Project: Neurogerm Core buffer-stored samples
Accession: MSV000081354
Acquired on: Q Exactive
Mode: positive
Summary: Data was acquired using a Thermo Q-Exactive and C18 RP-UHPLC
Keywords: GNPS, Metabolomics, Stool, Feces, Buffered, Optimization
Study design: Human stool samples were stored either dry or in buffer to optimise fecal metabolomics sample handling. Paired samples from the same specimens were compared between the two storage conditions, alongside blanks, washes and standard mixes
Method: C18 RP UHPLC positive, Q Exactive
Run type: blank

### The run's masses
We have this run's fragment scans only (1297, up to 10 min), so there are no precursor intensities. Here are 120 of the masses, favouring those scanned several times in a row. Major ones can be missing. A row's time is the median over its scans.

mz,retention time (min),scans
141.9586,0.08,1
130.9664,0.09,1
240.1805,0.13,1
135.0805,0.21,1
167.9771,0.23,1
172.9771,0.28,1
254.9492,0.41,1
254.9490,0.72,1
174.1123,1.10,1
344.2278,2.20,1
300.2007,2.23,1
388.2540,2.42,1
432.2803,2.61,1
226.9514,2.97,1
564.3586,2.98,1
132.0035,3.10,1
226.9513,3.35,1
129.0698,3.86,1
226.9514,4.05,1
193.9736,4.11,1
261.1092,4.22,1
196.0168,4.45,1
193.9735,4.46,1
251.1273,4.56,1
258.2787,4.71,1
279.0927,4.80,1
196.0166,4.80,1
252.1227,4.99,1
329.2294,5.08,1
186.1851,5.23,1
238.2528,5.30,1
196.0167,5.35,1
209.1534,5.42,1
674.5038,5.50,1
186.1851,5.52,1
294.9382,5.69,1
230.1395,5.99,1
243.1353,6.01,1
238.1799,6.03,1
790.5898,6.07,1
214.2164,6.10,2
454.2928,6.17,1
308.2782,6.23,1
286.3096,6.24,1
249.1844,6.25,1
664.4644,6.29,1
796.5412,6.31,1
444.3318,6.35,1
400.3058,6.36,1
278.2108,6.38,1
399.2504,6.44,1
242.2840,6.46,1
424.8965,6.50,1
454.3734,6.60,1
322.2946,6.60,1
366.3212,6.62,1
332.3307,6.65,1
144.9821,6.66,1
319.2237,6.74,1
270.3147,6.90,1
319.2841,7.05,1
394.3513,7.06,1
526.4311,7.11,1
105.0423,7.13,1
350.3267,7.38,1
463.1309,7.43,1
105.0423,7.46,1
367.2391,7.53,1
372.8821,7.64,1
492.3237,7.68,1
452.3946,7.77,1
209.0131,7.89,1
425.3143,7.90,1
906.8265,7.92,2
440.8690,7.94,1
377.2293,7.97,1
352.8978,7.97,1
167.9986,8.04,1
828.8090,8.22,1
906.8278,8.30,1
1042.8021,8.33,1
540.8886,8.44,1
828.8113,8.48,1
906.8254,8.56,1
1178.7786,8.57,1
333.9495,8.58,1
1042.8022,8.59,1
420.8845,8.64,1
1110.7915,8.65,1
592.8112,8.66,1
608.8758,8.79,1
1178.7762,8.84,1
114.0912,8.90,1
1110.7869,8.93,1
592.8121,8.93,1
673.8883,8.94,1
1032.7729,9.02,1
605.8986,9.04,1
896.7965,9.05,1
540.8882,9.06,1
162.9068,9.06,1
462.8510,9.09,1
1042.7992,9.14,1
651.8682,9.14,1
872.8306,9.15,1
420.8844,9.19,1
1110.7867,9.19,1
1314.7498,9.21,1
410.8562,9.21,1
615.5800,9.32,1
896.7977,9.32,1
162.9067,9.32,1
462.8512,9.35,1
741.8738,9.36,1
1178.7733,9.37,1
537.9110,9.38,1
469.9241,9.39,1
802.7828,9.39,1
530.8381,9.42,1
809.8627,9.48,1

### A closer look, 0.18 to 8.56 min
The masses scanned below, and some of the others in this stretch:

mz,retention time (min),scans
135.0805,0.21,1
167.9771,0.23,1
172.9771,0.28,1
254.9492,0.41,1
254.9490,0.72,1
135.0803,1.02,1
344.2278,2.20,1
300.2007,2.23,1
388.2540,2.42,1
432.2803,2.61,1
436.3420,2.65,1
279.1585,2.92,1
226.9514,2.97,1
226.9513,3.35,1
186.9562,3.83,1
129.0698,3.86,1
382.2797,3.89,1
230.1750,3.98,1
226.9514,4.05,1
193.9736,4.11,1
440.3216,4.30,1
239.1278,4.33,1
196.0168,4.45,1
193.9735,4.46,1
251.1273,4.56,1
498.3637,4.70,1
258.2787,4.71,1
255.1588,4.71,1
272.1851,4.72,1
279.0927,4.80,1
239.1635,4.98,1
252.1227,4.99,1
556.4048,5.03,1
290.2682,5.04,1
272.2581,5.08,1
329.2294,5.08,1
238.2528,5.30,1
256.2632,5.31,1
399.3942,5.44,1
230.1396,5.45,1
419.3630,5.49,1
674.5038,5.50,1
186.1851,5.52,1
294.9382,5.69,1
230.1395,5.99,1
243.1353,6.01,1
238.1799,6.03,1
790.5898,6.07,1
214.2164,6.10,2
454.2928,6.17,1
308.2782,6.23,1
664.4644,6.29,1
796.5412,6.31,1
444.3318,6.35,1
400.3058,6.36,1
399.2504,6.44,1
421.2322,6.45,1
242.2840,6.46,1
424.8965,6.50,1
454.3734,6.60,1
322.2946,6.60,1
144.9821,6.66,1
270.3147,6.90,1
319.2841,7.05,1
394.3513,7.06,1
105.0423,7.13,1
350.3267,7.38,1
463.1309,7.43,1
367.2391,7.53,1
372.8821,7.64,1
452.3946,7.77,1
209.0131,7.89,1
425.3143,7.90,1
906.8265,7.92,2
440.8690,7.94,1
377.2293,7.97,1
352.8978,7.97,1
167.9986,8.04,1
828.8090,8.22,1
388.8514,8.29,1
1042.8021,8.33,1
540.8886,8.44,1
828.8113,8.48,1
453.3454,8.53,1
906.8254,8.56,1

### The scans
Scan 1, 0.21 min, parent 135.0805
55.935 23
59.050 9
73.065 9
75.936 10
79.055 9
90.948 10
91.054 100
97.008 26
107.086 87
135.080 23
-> Peaks explained: 107.086 C8H11+, 91.054 C7H7+, 79.055 C6H7+, 59.050 C3H7O+. Composition C9H11O+; not identified further.

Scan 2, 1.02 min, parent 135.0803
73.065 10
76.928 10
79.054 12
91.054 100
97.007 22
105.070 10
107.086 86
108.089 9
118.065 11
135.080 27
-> Composition C9H11O+; not identified further.

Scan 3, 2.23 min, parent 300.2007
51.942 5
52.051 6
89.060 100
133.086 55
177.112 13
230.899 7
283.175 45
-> Assigned ions: 283.175 C12H27O7+, 133.086 C6H13O3+, 89.060 C4H9O2+. Best structure, with high confidence: Hexaethylene glycol, OCCOCCOCCOCCOCCOCCO (C12H26O7, [M+NH4]+).
Chance of each structure for C12H26O7 [M+NH4]+:
  Hexaethylene glycol, OCCOCCOCCOCCOCCOCCO 0.93
  something else 0.07

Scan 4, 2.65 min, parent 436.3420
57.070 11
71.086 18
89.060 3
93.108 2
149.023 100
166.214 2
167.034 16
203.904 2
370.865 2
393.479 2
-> Assigned product ions: 167.034 C8H7O4+, 149.023 C8H5O3+, 71.086 C5H11+. C26H46NO4+; most likely C26H42O4 as [M+NH4]+. No structure assigned.

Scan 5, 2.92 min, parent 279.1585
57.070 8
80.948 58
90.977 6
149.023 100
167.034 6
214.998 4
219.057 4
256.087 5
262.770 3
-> Tentatively Dibutyl phthalate, CCCCOC(=O)c1ccccc1C(=O)OCCCC or a related isomer (C16H22O4, [M+H]+). Likely class: Benzene and substituted derivatives. This scan alone may not settle the call.

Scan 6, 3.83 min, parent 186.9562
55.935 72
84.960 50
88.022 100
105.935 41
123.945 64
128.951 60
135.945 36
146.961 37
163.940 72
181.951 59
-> Likely inorganic or metal-containing ion.

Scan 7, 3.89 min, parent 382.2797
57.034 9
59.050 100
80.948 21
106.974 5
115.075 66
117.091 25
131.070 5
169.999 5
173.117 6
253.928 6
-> Peaks explained: 115.075 C6H11O2+, 59.050 C3H7O+. C18H40NO7+; most likely C18H36O7 as [M+NH4]+. No structure assigned.

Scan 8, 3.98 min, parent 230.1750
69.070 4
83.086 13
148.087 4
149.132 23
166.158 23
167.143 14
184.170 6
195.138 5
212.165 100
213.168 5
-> Fragment formulas: 212.165 C12H22NO2+, 184.170 C11H22NO+, 167.143 C11H19O+, 166.158 C11H20N+, 149.132 C11H17+, 83.086 C6H11+. C12H24NO3+; most likely C12H23NO3 as [M+H]+. No structure assigned.
Chance of each structure for C12H23NO3 [M+H]+:
  12-amino-12-oxododecanoic acid, NC(=O)CCCCCCCCCCC(=O)O (in silico) 0.21
  something else 0.79

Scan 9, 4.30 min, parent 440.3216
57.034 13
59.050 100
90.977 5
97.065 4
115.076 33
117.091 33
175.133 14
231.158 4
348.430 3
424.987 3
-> Peaks explained: 117.091 C6H13O2+, 115.076 C6H11O2+, 59.050 C3H7O+. C21H46NO8+; most likely C21H42O8 as [M+NH4]+. No structure assigned. Likely class: Organooxygen compounds.
Chance of each structure for C21H42O8 [M+NH4]+:
  CC(O)COC(C)COC(C)COC(C)COC(C)COC(C)COCC1CO1 (in silico) 0.10
  CC(=O)COC(C)COC(C)COC(C)COC(C)COC(C)COC(C)CO (in silico) 0.03
  something else 0.87

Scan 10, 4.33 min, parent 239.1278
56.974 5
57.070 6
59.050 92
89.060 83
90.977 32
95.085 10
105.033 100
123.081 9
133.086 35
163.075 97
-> Peaks explained: 163.075 C10H11O2+, 105.033 C7H5O+, 89.060 C4H9O2+, 59.050 C3H7O+. C13H19O4+; most likely C13H18O4 as [M+H]+. No structure assigned.
Chance of each structure for C13H18O4 [M+H]+:
  2-[2-(2-methoxyethoxy)ethoxy]-1-phenylethanone, COCCOCCOCC(=O)c1ccccc1 0.14
  1-(2-hydroxypropoxy)propan-2-yl benzoate, CC(O)COCC(C)OC(=O)c1ccccc1 0.09
  something else 0.77

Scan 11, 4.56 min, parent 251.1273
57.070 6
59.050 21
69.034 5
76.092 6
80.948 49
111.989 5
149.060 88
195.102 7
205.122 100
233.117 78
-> Fragment formulas: 233.117 C14H17O3+, 205.122 C13H17O2+, 149.060 C9H9O2+. C14H19O4+; most likely C14H18O4 as [M+H]+. No structure assigned.
Chance of each structure for C14H18O4 [M+H]+:
  5-(4-ethoxyphenyl)-3-methyl-5-oxopentanoic acid, CCOc1ccc(C(=O)CC(C)CC(=O)O)cc1 0.22
  6-(4-ethoxyphenyl)-6-oxohexanoic acid, CCOc1ccc(C(=O)CCCCC(=O)O)cc1 0.17
  something else 0.61

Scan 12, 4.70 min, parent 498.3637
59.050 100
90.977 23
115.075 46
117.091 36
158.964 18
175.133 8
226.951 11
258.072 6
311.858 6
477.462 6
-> Fragment formulas: 175.133 C9H19O3+, 117.091 C6H13O2+, 115.075 C6H11O2+, 59.050 C3H7O+. C24H52NO9+; most likely C24H48O9 as [M+NH4]+. No structure assigned. Likely class: Organooxygen compounds.

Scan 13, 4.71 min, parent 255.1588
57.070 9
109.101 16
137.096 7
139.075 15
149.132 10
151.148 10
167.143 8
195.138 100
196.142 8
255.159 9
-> Peaks explained: 195.138 C12H19O2+, 139.075 C8H11O2+, 109.101 C8H13+. Composition C14H23O4+; not identified further.

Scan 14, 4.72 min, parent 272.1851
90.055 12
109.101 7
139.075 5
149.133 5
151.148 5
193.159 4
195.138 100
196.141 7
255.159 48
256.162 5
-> Fragments: 255.159 C14H23O4+, 195.138 C12H19O2+. Composition C14H26NO4+; not identified further.

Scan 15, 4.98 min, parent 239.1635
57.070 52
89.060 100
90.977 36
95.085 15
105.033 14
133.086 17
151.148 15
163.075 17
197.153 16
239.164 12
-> Losses from the precursor: C2H2O to 197.153. Assigned ions: 197.153 C12H21O2+, 57.070 C4H9+. Ion formula probably C14H23O3+.

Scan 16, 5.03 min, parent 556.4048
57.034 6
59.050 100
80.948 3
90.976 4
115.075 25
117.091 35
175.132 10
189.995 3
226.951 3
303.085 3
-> Fragments: 175.132 C9H19O3+, 117.091 C6H13O2+, 115.075 C6H11O2+, 59.050 C3H7O+. C27H58NO10+; most likely C27H54O10 as [M+NH4]+. No structure assigned.
Chance of each structure for C27H54O10 [M+NH4]+:
  CC(O)COC(C)COC(C)COC(C)COC(C)COC(C)COC(C)COC(C)COCC1CO1 (in silico) 0.11
  CC(CO)OCC(C)OCC(C)OCC(C)OCC(C)OCC(C)OCC(C)OCC(C)OCC1CO1 (in silico) 0.03
  something else 0.86

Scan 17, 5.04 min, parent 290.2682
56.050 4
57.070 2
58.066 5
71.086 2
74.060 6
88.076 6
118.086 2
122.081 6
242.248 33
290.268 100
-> Assigned product ions: 242.248 C15H32NO+, 122.081 C4H12NO3+, 88.076 C4H10NO+, 74.060 C3H8NO+, 58.066 C3H8N+, 56.050 C3H6N+. C16H36NO3+; most likely C16H35NO3 as [M+H]+. No structure assigned. Likely class: Organonitrogen compounds.
Chance of each structure for C16H35NO3 [M+H]+:
  N,N-bis(2-hydroxyethyl)dodecan-1-amine oxide, CCCCCCCCCCCC[N+]([O-])(CCO)CCO 0.49
  something else 0.51

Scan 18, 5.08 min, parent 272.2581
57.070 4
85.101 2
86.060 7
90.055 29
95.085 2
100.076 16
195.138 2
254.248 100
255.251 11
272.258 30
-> Fragments: 254.248 C16H32NO+, 100.076 C5H10NO+, 90.055 C3H8NO2+, 86.060 C4H8NO+. C16H34NO2+; most likely C16H33NO2 as [M+H]+. No structure assigned.
Chance of each structure for C16H33NO2 [M+H]+:
  CCCCCCCCCCCCN1CCOC(O)C1 (in silico) 0.11
  something else 0.89

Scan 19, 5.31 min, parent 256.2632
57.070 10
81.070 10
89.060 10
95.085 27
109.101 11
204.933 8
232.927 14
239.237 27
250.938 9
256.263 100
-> Assigned product ions: 239.237 C16H31O+, 95.085 C7H11+. Composition C16H34NO+; not identified further.

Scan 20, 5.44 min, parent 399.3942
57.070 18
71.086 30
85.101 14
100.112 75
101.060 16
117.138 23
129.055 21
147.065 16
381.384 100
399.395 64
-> Fragments: 381.384 C24H49N2O+, 100.112 C6H14N+, 71.086 C5H11+. C24H51N2O2+; most likely C24H50N2O2 as [M+H]+. No structure assigned. Likely class: Fatty Acyls.

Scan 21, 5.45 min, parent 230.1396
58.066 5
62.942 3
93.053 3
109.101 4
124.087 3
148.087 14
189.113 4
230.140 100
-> Composition C12H16N5+; not identified further.

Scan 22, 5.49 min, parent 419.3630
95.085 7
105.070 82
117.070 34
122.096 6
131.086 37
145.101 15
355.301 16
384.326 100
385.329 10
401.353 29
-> Fragments: 384.326 C26H42NO+, 131.086 C10H11+, 105.070 C8H9+. C26H47N2O2+; most likely C26H46N2O2 as [M+H]+. No structure assigned.

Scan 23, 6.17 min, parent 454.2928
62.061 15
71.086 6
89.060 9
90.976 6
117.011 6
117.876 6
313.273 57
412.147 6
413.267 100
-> Assigned ions: 413.267 C19H42O7P+, 313.273 C19H37O3+, 89.060 C4H9O2+, 71.086 C5H11+, 62.061 C2H8NO+. Composition C21H45NO7P+; not identified further.

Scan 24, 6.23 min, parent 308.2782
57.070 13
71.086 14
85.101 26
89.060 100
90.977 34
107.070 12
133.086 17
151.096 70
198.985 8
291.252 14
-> Peaks explained: 291.252 C16H35O4+, 151.096 C6H15O4+, 85.101 C6H13+, 71.086 C5H11+. C16H38NO4+; most likely C16H34O4 as [M+NH4]+. No structure assigned. Likely class: Organooxygen compounds.
Chance of each structure for C16H34O4 [M+NH4]+:
  2-[2-(2-decoxyethoxy)ethoxy]ethanol, CCCCCCCCCCOCCOCCOCCO 0.49
  2-[2-[2-(8-methylnonoxy)ethoxy]ethoxy]ethanol, CC(C)CCCCCCCOCCOCCOCCO 0.14
  2-[2-[2-(3-methylnonoxy)ethoxy]ethoxy]ethanol, CCCCCCC(C)CCOCCOCCOCCO 0.06
  2-[2-[2-(7-methylnonoxy)ethoxy]ethoxy]ethanol, CCC(C)CCCCCCOCCOCCOCCO 0.04
  something else 0.27

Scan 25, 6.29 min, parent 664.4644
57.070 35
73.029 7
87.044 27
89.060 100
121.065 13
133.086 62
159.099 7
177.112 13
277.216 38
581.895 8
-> Fragments: 277.216 C18H29O2+, 133.086 C6H13O3+, 89.060 C4H9O2+, 57.070 C4H9+. Tentatively Oxtoxynol-10, CC(C)(C)CC(C)(C)c1ccc(OCCOCCOCCOCCOCCOCCOCCOCCOCCOCCO)cc1 (C34H62O11, [M+NH4]+).
Chance of each structure for C34H62O11 [M+NH4]+:
  Oxtoxynol-10, CC(C)(C)CC(C)(C)c1ccc(OCCOCCOCCOCCOCCOCCOCCOCCOCCOCCO)cc1 0.56
  something else 0.44

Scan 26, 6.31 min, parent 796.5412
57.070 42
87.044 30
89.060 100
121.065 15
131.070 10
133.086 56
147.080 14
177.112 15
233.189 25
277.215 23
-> Fragment formulas: 133.086 C6H13O3+, 89.060 C4H9O2+, 57.070 C4H9+. C40H78NO14+; most likely C40H74O14 as [M+NH4]+. No structure assigned.
Chance of each structure for C40H74O14 [M+NH4]+:
  Triton X-100.13, CC(C)(C)CC(C)(C)c1ccc(OCCOCCOCCOCCOCCOCCOCCOCCOCCOCCOCCOCCOCCO)cc1 0.48
  CCCCCCCCc1ccc(OCCOCCOCCOCCOCCOCCOCCOCCOCCOCCOCCOCCOCCO)cc1 0.15
  something else 0.37

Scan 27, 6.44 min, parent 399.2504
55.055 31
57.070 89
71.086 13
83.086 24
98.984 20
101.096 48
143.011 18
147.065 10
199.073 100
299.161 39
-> Assigned product ions: 199.073 C6H16O5P+, 101.096 C6H13O+, 57.070 C4H9+. Best structure, with high confidence: Tri(butoxyethyl)phosphate, CCCCOCCOP(=O)(OCCOCCCC)OCCOCCCC (C18H39O7P, [M+H]+). Likely class: Organic phosphoric acids and derivatives.
Chance of each structure for C18H39O7P [M+H]+:
  Tri(butoxyethyl)phosphate, CCCCOCCOP(=O)(OCCOCCCC)OCCOCCCC 0.96
  something else 0.04

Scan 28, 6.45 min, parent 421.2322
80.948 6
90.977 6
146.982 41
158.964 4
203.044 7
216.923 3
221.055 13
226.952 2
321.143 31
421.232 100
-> Comes out with scan 27, and the two masses fit one molecule, C18H39O7P, as [M+H]+ there and [M+Na]+ here. The ion is then C18H39NaO7P+.
Chance of each structure for C18H39O7P [M+Na]+:
  Tri(butoxyethyl)phosphate, CCCCOCCOP(=O)(OCCOCCCC)OCCOCCCC 0.17
  something else 0.83

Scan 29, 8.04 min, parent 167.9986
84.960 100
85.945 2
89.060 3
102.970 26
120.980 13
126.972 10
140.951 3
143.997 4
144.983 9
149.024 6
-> Likely inorganic or metal-containing ion.

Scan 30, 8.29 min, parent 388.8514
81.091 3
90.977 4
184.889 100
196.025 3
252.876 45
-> Likely inorganic or metal-containing ion.

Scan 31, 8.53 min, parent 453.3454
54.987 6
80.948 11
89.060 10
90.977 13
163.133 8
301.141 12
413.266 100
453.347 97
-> Unassigned.

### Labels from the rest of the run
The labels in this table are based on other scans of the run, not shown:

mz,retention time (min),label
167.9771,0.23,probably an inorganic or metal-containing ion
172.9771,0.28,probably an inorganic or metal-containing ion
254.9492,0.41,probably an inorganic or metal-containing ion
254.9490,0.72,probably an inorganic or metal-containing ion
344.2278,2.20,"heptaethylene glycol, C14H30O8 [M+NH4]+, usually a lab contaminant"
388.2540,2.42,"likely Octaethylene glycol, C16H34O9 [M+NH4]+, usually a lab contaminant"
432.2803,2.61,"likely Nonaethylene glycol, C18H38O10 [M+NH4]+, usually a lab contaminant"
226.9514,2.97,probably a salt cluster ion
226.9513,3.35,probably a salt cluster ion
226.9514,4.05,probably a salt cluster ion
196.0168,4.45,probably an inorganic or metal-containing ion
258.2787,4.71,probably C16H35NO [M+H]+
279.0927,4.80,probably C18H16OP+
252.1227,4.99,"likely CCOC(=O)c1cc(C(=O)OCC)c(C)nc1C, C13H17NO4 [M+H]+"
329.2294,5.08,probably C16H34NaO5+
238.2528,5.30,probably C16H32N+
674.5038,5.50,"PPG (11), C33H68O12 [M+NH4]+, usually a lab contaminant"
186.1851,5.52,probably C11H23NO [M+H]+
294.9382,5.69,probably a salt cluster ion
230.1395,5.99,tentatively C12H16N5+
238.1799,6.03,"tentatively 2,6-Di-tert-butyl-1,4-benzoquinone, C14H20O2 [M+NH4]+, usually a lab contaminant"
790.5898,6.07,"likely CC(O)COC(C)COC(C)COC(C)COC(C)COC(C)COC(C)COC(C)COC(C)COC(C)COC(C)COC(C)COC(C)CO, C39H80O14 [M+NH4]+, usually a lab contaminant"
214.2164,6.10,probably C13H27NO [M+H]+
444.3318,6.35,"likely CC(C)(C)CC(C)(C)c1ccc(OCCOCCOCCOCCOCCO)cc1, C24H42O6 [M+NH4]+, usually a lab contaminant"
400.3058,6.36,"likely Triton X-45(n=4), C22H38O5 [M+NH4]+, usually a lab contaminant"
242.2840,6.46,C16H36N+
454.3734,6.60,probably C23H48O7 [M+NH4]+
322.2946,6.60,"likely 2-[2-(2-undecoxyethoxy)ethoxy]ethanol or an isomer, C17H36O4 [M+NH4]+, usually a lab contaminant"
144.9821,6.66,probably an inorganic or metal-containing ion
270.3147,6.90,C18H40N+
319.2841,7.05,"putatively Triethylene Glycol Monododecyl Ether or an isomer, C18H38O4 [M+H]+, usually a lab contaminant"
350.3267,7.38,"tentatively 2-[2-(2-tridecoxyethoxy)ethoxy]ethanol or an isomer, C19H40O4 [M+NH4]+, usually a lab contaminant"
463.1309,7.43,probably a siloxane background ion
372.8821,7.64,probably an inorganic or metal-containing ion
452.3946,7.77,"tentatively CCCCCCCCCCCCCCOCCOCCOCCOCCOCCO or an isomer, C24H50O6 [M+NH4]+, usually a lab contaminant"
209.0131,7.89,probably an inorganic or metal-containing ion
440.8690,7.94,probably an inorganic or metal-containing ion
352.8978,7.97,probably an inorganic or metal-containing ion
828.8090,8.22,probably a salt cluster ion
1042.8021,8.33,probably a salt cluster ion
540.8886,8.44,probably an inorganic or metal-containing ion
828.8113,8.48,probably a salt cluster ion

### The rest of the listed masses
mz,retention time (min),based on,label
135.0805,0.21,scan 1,C9H11O+
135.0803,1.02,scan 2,C9H11O+
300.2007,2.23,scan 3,"Hexaethylene glycol, C12H26O7 [M+NH4]+, usually a lab contaminant"
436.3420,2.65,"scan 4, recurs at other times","probably C26H42O4 [M+NH4]+ (perhaps background, or a peak's tail)"
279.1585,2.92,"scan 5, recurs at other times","tentatively Dibutyl phthalate or an isomer, C16H22O4 [M+H]+, usually a lab contaminant (perhaps background, or a peak's tail)"
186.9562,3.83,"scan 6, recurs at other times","probably an inorganic or metal-containing ion (perhaps background, or a peak's tail)"
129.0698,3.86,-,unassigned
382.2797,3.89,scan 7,probably C18H36O7 [M+NH4]+
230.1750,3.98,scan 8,probably C12H23NO3 [M+H]+
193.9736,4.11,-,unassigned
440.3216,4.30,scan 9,probably C21H42O8 [M+NH4]+
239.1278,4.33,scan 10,probably C13H18O4 [M+H]+
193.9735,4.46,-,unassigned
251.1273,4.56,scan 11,probably C14H18O4 [M+H]+
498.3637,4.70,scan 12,probably C24H48O9 [M+NH4]+
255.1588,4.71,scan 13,C14H23O4+
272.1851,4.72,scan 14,C14H26NO4+
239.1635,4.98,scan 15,tentatively C14H23O3+
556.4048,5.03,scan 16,probably C27H54O10 [M+NH4]+
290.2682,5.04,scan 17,probably C16H35NO3 [M+H]+
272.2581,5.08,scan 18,probably C16H33NO2 [M+H]+
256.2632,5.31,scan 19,C16H34NO+
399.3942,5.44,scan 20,probably C24H50N2O2 [M+H]+
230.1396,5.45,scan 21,C12H16N5+
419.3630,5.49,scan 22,probably C26H46N2O2 [M+H]+
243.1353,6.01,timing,"probably [M+Na]+ of the molecule that gives 238.1799 (tentatively 2,6-Di-tert-butyl-1,4-benzoquinone), usually a lab contaminant"
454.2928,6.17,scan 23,C21H45NO7P+
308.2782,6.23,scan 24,probably C16H34O4 [M+NH4]+
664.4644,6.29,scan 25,"tentatively Oxtoxynol-10, C34H62O11 [M+NH4]+, usually a lab contaminant"
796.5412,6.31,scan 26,"probably C40H74O14 [M+NH4]+, in a PEG-type series, so probably a contaminant"
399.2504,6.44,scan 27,"Tri(butoxyethyl)phosphate, C18H39O7P [M+H]+, usually a lab contaminant"
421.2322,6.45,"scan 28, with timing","probably [M+Na]+ of the molecule that gives 399.2504 (Tri(butoxyethyl)phosphate), usually a lab contaminant"
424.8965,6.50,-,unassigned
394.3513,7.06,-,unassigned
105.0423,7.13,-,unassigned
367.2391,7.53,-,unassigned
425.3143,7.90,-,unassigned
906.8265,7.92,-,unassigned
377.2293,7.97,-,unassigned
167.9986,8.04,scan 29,probably an inorganic or metal-containing ion
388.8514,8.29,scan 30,probably an inorganic or metal-containing ion
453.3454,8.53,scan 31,unassigned
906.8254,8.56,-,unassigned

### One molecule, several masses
- At 6.03 min, 2 masses probably come from one molecule, tentatively 2,6-Di-tert-butyl-1,4-benzoquinone (C14H20O2), usually a lab contaminant: 238.1799 [M+NH4]+ and 243.1353 [M+Na]+.
- At 6.44 min, 2 masses probably come from one molecule, Tri(butoxyethyl)phosphate (C18H39O7P), usually a lab contaminant: 399.2504 [M+H]+ and 421.2322 [M+Na]+.